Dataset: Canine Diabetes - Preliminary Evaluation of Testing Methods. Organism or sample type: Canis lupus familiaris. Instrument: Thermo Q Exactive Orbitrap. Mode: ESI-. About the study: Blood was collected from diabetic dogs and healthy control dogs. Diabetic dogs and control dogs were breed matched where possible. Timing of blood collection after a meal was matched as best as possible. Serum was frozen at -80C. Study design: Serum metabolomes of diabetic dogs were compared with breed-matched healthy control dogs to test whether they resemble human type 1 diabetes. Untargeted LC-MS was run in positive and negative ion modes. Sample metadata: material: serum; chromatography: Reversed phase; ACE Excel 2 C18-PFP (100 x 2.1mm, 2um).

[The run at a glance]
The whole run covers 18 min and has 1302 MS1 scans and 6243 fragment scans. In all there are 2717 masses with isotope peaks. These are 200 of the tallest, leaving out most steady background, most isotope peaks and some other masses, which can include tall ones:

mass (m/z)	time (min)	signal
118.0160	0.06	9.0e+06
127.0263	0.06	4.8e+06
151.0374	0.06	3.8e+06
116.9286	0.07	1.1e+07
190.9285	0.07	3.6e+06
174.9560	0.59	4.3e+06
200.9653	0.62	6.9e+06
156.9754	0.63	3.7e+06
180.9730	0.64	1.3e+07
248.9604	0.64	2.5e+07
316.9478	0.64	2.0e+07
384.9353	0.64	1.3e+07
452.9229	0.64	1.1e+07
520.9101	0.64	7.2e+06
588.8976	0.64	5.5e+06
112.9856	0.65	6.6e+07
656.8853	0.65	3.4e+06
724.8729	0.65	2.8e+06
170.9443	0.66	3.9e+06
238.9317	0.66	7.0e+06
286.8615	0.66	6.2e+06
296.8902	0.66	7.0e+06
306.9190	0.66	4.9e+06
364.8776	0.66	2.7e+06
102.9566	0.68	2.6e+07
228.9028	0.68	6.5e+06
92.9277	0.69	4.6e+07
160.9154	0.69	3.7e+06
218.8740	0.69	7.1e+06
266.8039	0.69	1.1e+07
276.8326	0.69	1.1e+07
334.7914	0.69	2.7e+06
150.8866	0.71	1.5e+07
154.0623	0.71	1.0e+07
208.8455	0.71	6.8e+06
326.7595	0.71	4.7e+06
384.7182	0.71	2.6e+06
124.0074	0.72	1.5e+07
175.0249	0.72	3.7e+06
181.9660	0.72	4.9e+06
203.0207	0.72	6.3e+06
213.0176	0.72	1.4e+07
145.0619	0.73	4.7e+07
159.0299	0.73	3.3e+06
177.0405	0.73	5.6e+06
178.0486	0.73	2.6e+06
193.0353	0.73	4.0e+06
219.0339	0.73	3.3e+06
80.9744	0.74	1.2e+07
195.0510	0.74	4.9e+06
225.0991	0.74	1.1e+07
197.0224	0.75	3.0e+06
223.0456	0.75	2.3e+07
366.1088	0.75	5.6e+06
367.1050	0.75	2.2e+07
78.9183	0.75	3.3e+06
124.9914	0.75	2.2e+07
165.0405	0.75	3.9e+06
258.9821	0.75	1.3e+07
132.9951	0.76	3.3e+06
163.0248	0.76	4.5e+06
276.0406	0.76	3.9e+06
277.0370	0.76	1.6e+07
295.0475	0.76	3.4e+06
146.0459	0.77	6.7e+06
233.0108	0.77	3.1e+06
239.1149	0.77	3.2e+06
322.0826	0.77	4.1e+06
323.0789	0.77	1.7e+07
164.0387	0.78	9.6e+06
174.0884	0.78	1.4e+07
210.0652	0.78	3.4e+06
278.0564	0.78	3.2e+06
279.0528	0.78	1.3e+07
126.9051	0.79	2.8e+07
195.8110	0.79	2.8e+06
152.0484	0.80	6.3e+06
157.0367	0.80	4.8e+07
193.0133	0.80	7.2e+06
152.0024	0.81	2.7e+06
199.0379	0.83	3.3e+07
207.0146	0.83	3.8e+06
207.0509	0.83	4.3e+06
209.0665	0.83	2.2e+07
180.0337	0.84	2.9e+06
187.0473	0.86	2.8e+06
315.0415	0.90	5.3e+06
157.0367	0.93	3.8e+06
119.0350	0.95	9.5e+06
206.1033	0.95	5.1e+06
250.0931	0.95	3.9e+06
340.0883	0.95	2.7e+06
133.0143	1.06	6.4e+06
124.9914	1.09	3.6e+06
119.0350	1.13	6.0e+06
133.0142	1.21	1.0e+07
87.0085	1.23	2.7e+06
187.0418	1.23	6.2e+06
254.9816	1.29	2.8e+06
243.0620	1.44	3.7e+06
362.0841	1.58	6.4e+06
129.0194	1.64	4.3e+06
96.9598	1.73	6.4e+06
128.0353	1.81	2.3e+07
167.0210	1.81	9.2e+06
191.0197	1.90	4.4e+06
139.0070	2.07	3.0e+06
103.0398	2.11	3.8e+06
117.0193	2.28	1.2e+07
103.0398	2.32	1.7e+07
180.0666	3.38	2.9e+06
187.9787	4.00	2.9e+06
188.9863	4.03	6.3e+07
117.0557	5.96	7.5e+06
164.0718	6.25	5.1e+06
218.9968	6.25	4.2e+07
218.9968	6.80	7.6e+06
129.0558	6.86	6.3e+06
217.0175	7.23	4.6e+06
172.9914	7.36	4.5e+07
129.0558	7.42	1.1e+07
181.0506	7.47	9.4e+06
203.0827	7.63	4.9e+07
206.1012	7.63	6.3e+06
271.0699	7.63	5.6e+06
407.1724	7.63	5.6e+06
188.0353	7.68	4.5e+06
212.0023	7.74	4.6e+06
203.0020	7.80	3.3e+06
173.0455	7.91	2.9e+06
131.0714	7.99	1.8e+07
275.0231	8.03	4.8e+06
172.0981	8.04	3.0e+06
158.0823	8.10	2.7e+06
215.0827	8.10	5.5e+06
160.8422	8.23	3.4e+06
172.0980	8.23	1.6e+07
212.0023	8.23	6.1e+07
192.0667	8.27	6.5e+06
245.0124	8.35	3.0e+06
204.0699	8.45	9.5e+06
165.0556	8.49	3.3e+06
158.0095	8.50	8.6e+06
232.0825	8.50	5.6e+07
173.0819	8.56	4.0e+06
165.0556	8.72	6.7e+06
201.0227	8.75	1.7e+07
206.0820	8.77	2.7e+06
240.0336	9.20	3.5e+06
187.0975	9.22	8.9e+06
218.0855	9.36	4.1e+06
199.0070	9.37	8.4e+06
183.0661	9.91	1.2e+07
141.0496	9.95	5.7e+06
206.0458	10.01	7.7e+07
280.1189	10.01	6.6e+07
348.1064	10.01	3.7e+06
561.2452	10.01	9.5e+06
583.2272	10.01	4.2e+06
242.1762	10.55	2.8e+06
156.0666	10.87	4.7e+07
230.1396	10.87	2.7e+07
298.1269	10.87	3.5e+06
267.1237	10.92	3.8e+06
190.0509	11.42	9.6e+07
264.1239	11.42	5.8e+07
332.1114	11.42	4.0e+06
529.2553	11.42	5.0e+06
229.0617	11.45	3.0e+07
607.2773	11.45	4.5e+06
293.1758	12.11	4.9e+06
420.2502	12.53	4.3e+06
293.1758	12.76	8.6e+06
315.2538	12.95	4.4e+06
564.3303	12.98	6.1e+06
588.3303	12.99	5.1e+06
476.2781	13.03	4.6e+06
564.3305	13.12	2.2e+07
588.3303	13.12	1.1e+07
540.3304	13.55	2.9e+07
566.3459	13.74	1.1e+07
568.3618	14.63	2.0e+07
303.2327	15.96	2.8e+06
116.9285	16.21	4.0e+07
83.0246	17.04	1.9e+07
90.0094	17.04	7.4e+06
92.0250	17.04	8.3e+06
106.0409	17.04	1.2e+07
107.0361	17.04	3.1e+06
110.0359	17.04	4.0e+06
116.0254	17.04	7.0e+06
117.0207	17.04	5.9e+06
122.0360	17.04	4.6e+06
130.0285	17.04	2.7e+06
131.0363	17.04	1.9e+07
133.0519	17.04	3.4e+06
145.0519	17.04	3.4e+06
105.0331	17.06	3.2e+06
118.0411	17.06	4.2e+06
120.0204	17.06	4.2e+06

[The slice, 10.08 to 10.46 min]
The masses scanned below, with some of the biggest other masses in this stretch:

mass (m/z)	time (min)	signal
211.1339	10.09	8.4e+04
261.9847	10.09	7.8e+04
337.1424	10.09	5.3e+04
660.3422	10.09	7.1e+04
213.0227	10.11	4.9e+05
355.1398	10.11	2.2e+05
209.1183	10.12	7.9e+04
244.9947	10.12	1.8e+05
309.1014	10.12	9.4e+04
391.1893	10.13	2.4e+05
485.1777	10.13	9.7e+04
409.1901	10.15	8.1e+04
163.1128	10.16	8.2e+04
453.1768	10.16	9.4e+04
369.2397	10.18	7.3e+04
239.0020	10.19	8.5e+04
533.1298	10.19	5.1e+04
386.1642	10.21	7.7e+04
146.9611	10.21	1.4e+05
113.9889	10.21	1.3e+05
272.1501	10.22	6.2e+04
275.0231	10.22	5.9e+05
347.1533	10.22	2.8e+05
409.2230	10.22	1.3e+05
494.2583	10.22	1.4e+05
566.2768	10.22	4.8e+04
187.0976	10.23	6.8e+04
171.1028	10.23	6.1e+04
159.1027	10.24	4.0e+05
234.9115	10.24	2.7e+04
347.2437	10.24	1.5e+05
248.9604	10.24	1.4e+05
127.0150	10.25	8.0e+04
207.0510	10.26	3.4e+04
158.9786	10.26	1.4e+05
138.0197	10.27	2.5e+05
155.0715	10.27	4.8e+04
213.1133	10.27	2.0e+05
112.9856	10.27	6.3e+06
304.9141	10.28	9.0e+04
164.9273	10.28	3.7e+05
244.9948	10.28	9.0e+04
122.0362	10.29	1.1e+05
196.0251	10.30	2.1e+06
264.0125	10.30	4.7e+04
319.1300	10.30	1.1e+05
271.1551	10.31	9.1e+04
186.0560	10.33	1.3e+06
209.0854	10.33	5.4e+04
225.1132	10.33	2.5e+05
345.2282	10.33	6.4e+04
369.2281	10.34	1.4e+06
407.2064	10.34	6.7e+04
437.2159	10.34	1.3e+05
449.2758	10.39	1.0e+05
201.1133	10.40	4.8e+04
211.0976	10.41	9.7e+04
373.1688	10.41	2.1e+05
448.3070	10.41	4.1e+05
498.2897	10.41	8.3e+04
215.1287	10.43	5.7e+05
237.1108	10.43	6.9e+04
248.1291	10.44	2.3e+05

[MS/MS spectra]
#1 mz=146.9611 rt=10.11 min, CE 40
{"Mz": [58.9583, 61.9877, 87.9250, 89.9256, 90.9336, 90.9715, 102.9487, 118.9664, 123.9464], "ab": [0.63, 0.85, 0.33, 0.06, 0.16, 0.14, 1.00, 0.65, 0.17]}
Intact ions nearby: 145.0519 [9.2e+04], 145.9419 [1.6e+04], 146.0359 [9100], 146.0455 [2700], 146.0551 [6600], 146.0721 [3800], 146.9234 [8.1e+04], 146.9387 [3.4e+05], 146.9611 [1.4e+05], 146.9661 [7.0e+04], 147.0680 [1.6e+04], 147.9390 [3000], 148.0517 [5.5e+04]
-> Reads as inorganic or metal-containing ion. (p = 0.80) The spectrum may be mixed.

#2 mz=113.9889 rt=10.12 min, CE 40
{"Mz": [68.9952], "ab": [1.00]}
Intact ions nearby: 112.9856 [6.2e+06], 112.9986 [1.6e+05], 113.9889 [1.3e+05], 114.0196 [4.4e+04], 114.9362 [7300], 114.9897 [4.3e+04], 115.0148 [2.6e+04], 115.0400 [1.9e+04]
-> [M-H]- of C2HF3O2, probably Trifluoroacetic acid, O=C(O)C(F)(F)F. (p = 0.77) Likely class: Carboxylic acids and derivatives. What was isolated is the M+1 isotope of that ion.

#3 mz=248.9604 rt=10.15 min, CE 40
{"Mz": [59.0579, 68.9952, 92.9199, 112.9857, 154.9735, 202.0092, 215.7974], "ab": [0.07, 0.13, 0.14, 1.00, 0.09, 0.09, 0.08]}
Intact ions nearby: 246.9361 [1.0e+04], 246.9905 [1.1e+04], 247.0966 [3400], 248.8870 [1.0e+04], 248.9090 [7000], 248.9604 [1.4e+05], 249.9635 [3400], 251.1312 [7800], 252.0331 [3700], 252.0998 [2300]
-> Reads as inorganic or metal-containing ion. (p = 0.80)

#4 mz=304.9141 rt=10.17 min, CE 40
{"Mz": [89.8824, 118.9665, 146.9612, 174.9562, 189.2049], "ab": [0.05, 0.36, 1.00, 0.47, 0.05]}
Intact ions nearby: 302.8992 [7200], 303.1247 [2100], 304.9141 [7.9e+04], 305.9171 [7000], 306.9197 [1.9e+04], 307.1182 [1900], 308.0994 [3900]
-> Reads as inorganic or metal-containing ion. This scan alone may not settle the call. (p = 0.78)

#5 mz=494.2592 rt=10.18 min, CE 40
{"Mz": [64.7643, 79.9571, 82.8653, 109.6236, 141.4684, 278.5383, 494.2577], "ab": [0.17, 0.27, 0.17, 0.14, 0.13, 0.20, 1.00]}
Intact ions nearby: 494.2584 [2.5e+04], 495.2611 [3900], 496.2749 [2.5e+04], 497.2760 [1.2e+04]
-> Composition C26H40NO6S-; not identified further. This scan alone may not settle the call.

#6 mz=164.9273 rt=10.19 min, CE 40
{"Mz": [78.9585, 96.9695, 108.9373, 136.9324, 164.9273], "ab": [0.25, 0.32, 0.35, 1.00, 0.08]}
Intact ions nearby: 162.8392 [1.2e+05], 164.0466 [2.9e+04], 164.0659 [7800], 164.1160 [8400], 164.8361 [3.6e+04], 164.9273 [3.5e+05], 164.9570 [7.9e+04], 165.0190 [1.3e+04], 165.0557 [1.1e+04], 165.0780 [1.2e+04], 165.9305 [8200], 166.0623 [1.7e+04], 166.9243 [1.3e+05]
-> Reads as inorganic or metal-containing ion. (p = 0.80)

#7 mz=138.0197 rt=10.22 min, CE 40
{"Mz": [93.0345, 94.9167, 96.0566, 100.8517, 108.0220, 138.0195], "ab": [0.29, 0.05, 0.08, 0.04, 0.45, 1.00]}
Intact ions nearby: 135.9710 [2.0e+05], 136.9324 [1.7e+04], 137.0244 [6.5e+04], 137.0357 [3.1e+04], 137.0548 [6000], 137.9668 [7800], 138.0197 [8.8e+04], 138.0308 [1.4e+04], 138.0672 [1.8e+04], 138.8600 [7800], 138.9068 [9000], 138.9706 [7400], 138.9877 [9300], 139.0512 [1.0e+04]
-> Likely formula C6H5NO3 ([M-H]-, ion C6H4NO3-).

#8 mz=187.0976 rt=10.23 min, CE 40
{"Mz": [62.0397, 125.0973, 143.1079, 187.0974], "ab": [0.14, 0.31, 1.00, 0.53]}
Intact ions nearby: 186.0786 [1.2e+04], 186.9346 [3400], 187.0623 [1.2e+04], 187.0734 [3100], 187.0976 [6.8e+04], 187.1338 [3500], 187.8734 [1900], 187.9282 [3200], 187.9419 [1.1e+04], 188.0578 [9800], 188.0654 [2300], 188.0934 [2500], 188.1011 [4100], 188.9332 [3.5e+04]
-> Likely formula C9H16O4 ([M-H]-, ion C9H15O4-). (p = 0.89).
Structure candidates for C9H16O4 [M-H]-, most likely first: 4-ethyl-2-methylhexanedioic acid, CCC(CC(=O)O)CC(C)C(=O)O (0.06); 2,5-dimethylheptanedioic acid, CC(CCC(C)C(=O)O)CC(=O)O (0.05); not listed (0.89)
Peaks: 187.0974 C9H15O4- precursor; 143.1079 C8H15O2- (loss of CO2); 125.0973 C8H13O- (loss of CH2O3)

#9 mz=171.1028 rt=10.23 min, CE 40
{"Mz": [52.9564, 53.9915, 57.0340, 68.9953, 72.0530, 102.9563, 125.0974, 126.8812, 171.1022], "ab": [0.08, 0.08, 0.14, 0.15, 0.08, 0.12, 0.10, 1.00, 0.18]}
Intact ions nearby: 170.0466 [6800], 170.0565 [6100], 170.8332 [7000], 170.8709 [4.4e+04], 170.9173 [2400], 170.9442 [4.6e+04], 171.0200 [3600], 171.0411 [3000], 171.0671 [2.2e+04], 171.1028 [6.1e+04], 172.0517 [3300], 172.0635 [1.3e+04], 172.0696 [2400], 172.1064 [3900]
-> Composition C9H15O3-; not identified further. This scan alone may not settle the call. Much of the strong signal is not assigned to this ion. The spectrum may be mixed.

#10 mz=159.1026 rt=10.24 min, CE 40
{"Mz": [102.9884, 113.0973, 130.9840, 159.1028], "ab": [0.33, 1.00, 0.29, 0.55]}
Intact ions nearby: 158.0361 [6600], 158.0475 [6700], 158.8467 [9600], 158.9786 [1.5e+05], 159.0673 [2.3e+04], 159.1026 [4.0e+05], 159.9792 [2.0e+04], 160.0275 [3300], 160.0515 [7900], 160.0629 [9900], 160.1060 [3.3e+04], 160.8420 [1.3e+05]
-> Tentative composition C8H15O3-. (p = 0.80).
Peaks: 159.1028 C8H15O3- precursor; 113.0973 C7H13O- (loss of CH2O2)

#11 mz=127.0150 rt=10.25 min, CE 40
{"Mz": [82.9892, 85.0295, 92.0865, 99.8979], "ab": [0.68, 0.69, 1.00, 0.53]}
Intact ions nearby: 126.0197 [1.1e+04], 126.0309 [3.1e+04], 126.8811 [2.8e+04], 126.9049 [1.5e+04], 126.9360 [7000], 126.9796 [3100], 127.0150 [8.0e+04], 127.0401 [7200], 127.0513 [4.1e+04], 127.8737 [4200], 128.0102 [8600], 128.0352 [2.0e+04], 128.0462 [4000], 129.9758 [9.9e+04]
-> Tentative composition C4H3N2O3-. The spectrum may be mixed.

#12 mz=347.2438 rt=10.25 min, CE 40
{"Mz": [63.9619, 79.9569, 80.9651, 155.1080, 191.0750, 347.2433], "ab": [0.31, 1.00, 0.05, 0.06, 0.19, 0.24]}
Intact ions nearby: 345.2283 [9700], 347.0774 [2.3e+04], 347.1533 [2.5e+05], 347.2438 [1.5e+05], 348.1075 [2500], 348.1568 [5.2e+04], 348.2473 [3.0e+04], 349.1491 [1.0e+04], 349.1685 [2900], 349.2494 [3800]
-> Tentative composition C18H35O6-. Much of the strong signal is not assigned to this ion. The spectrum may be mixed.

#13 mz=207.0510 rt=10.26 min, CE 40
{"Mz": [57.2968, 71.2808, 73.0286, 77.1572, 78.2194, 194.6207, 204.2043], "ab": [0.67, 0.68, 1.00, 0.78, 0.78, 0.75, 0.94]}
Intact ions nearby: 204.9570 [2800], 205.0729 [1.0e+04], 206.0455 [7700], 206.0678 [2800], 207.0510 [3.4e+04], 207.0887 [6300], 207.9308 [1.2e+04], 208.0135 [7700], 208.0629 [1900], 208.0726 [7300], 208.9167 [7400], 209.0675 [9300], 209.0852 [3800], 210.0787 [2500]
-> Composition C7H11O7-; not identified further. This scan alone may not settle the call. Much of the strong signal is not assigned to this ion.

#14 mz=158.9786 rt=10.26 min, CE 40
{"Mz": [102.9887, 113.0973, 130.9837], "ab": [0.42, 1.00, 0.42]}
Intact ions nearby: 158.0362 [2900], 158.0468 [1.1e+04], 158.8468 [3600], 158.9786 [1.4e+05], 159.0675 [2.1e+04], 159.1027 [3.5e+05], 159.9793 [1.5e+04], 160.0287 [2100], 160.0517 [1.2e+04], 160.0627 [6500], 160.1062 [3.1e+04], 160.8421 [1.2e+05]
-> Probably not a sample metabolite as such: magnesium adduct ion, MgC3H3O6-. (p = 0.54) The spectrum may be mixed.

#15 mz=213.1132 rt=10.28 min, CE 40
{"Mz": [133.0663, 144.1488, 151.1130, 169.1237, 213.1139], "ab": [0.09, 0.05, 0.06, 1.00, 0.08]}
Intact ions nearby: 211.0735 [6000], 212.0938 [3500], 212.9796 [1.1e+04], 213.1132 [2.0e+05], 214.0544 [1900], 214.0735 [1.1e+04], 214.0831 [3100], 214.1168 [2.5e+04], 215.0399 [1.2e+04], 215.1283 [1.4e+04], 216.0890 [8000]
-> Likely formula C11H18O4 ([M-H]-, ion C11H17O4-). (p = 0.89).
Peaks: 213.1139 C11H17O4- precursor; 169.1237 C10H17O2- (loss of CO2); 151.1130 C10H15O- (loss of CH2O3); 133.0663 C9H9O-

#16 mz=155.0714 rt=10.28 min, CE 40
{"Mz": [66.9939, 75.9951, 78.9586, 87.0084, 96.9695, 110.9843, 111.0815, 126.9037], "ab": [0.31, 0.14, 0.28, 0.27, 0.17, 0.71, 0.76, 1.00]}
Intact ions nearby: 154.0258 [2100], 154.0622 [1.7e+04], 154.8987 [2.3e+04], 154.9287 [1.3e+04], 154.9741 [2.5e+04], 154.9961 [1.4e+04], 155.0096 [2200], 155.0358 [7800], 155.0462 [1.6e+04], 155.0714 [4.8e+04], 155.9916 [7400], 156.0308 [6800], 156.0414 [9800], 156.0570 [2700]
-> Precursor loses CO2 to 111.0815. The spectrum may be mixed.

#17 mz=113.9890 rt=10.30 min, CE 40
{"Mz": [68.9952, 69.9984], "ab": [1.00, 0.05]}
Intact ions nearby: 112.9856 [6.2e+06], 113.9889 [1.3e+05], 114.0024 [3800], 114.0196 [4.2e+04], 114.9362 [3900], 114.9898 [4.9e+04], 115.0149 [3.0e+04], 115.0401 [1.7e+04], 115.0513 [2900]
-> [M-H]- of C2HF3O2, probably Trifluoroacetic acid, O=C(O)C(F)(F)F. (p = 0.77) Likely class: Carboxylic acids and derivatives. What was isolated is the M+1 isotope of that ion.

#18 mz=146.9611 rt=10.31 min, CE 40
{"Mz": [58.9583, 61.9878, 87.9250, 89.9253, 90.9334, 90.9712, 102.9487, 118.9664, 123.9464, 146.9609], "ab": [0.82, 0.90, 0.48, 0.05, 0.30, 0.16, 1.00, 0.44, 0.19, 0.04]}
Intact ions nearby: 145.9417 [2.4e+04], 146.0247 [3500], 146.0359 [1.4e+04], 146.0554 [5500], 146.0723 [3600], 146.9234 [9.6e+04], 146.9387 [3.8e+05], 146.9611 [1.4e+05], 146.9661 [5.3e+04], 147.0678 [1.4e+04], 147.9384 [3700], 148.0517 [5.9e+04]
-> Reads as inorganic or metal-containing ion. (p = 0.80) The spectrum may be mixed.

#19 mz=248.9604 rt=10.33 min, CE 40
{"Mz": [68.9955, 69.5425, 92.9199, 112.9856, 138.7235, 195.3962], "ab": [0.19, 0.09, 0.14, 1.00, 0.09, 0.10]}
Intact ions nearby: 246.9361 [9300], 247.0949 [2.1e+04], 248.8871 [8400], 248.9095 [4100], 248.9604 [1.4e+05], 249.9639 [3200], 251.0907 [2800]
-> Reads as inorganic or metal-containing ion. (p = 0.80)

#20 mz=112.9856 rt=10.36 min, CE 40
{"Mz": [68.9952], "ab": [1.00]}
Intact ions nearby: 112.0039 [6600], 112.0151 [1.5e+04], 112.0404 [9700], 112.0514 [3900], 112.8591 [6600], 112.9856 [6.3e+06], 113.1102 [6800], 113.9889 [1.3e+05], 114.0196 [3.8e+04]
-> [M-H]- of C2HF3O2, probably Trifluoroacetic acid, O=C(O)C(F)(F)F. (p = 0.81). Likely class: Carboxylic acids and derivatives.
Structure candidates for C2HF3O2 [M-H]-, most likely first: Trifluoroacetic acid, O=C(O)C(F)(F)F (0.81); not listed (0.19)
Peaks: 68.9952 CF3- (loss of CO2)

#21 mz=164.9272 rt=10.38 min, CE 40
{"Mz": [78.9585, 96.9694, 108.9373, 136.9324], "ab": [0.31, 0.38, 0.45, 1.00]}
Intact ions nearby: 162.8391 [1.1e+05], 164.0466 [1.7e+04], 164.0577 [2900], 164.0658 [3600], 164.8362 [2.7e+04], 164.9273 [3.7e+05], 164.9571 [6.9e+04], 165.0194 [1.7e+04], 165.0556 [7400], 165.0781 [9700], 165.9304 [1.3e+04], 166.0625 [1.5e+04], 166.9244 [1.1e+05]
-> Reads as inorganic or metal-containing ion. (p = 0.80)

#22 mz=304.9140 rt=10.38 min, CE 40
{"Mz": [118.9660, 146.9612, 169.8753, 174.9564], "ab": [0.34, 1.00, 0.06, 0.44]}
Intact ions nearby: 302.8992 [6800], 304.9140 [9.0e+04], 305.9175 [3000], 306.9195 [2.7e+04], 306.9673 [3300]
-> Reads as inorganic or metal-containing ion. (p = 0.80)

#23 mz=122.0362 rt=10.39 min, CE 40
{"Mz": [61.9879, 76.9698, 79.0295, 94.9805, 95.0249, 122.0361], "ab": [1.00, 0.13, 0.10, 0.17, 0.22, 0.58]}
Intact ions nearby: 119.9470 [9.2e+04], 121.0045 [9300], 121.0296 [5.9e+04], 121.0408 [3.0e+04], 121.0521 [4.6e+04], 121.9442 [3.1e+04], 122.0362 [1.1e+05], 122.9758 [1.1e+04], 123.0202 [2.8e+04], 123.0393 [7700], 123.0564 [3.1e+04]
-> Precursor loses HCN to 95.0249, HNCO to 79.0295.

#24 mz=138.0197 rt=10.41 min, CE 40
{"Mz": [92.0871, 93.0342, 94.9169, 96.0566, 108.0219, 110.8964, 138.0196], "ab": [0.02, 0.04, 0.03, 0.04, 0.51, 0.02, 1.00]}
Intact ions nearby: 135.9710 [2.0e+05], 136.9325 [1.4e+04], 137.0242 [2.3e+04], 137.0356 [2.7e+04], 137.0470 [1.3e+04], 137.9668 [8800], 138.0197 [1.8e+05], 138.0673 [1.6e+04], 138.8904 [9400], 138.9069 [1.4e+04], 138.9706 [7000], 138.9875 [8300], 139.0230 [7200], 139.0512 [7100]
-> Composition C6H4NO3-; not identified further. This scan alone may not settle the call.

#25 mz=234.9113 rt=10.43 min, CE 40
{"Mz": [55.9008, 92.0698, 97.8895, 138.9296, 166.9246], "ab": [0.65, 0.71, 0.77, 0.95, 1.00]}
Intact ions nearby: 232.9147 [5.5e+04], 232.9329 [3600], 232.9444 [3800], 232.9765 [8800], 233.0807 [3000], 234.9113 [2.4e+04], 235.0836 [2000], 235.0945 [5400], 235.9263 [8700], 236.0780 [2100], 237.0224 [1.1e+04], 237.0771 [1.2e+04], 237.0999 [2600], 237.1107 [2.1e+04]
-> Reads as inorganic or metal-containing ion. (p = 0.65)

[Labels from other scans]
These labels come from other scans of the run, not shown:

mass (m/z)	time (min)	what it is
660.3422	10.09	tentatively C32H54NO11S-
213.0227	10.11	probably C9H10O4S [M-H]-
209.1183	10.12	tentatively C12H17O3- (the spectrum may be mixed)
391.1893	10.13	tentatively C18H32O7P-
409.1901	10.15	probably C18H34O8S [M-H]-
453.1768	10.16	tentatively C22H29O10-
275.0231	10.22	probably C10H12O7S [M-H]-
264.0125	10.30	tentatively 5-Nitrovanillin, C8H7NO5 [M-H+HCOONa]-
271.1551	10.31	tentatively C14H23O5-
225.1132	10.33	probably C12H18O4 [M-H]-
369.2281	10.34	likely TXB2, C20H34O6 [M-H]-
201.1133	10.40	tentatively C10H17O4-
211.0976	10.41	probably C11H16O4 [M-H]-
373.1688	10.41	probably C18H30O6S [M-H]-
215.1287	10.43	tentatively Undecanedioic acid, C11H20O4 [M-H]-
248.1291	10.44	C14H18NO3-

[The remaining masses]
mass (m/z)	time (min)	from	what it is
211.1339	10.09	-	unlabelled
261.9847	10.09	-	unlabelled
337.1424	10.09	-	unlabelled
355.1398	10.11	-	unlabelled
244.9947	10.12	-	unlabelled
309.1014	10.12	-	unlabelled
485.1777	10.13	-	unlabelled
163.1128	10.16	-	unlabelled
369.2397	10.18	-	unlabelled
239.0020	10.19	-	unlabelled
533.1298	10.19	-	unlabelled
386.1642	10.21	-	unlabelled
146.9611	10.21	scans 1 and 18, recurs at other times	probably an inorganic or metal-containing ion (perhaps background, or a peak's tail)
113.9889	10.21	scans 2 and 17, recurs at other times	perhaps an isotope peak of C2F3O2- (perhaps background, or a peak's tail)
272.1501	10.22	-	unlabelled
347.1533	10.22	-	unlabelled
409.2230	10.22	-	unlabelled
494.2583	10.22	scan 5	probably C26H40NO6S-
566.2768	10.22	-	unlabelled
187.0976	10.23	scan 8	probably C9H16O4 [M-H]-
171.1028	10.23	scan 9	probably C9H15O3- (the spectrum may be mixed)
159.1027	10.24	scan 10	tentatively C8H15O3-
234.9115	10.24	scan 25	probably an inorganic or metal-containing ion
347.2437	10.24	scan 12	tentatively C18H35O6- (the spectrum may be mixed)
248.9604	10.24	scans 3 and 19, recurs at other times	probably an inorganic or metal-containing ion (perhaps background, or a peak's tail)
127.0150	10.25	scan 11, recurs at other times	tentatively C4H3N2O3- (the spectrum may be mixed) (perhaps background, or a peak's tail)
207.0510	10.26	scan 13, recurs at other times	probably C7H11O7- (the spectrum may be mixed) (perhaps background, or a peak's tail)
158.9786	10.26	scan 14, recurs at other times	probably a magnesium adduct ion (perhaps background, or a peak's tail)
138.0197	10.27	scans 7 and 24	probably C6H5NO3 [M-H]-
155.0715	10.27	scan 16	unlabelled
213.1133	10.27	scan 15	probably C11H18O4 [M-H]-
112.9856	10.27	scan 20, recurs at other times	likely Trifluoroacetic acid, C2HF3O2 [M-H]-, usually a lab contaminant (perhaps background, or a peak's tail)
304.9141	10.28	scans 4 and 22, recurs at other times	probably an inorganic or metal-containing ion (perhaps background, or a peak's tail)
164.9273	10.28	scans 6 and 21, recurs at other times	probably an inorganic or metal-containing ion (perhaps background, or a peak's tail)
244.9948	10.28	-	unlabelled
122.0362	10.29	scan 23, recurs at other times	unlabelled (perhaps background, or a peak's tail)
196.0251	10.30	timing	probably [M-H]- of the molecule that gives 264.0125 (tentatively 5-Nitrovanillin)
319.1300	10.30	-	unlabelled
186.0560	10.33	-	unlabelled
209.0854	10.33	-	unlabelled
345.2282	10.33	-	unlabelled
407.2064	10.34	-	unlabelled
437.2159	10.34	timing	probably [M-H+HCOONa]- of the molecule that gives 369.2281 (likely TXB2)
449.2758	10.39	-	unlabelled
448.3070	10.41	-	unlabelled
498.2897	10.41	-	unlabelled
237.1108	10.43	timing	probably [M+Na-2H]- of the molecule that gives 215.1287 (tentatively Undecanedioic acid)

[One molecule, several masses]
- At 10.30 min, 2 masses probably come from one molecule, tentatively 5-Nitrovanillin (C8H7NO5): 264.0125 [M-H+HCOONa]- and 196.0251 [M-H]-.
- At 10.34 min, 2 masses probably come from one molecule, likely TXB2 (C20H34O6): 369.2281 [M-H]- and 437.2159 [M-H+HCOONa]-.
- At 10.43 min, 2 masses probably come from one molecule, tentatively Undecanedioic acid (C11H20O4): 215.1287 [M-H]- and 237.1108 [M+Na-2H]-.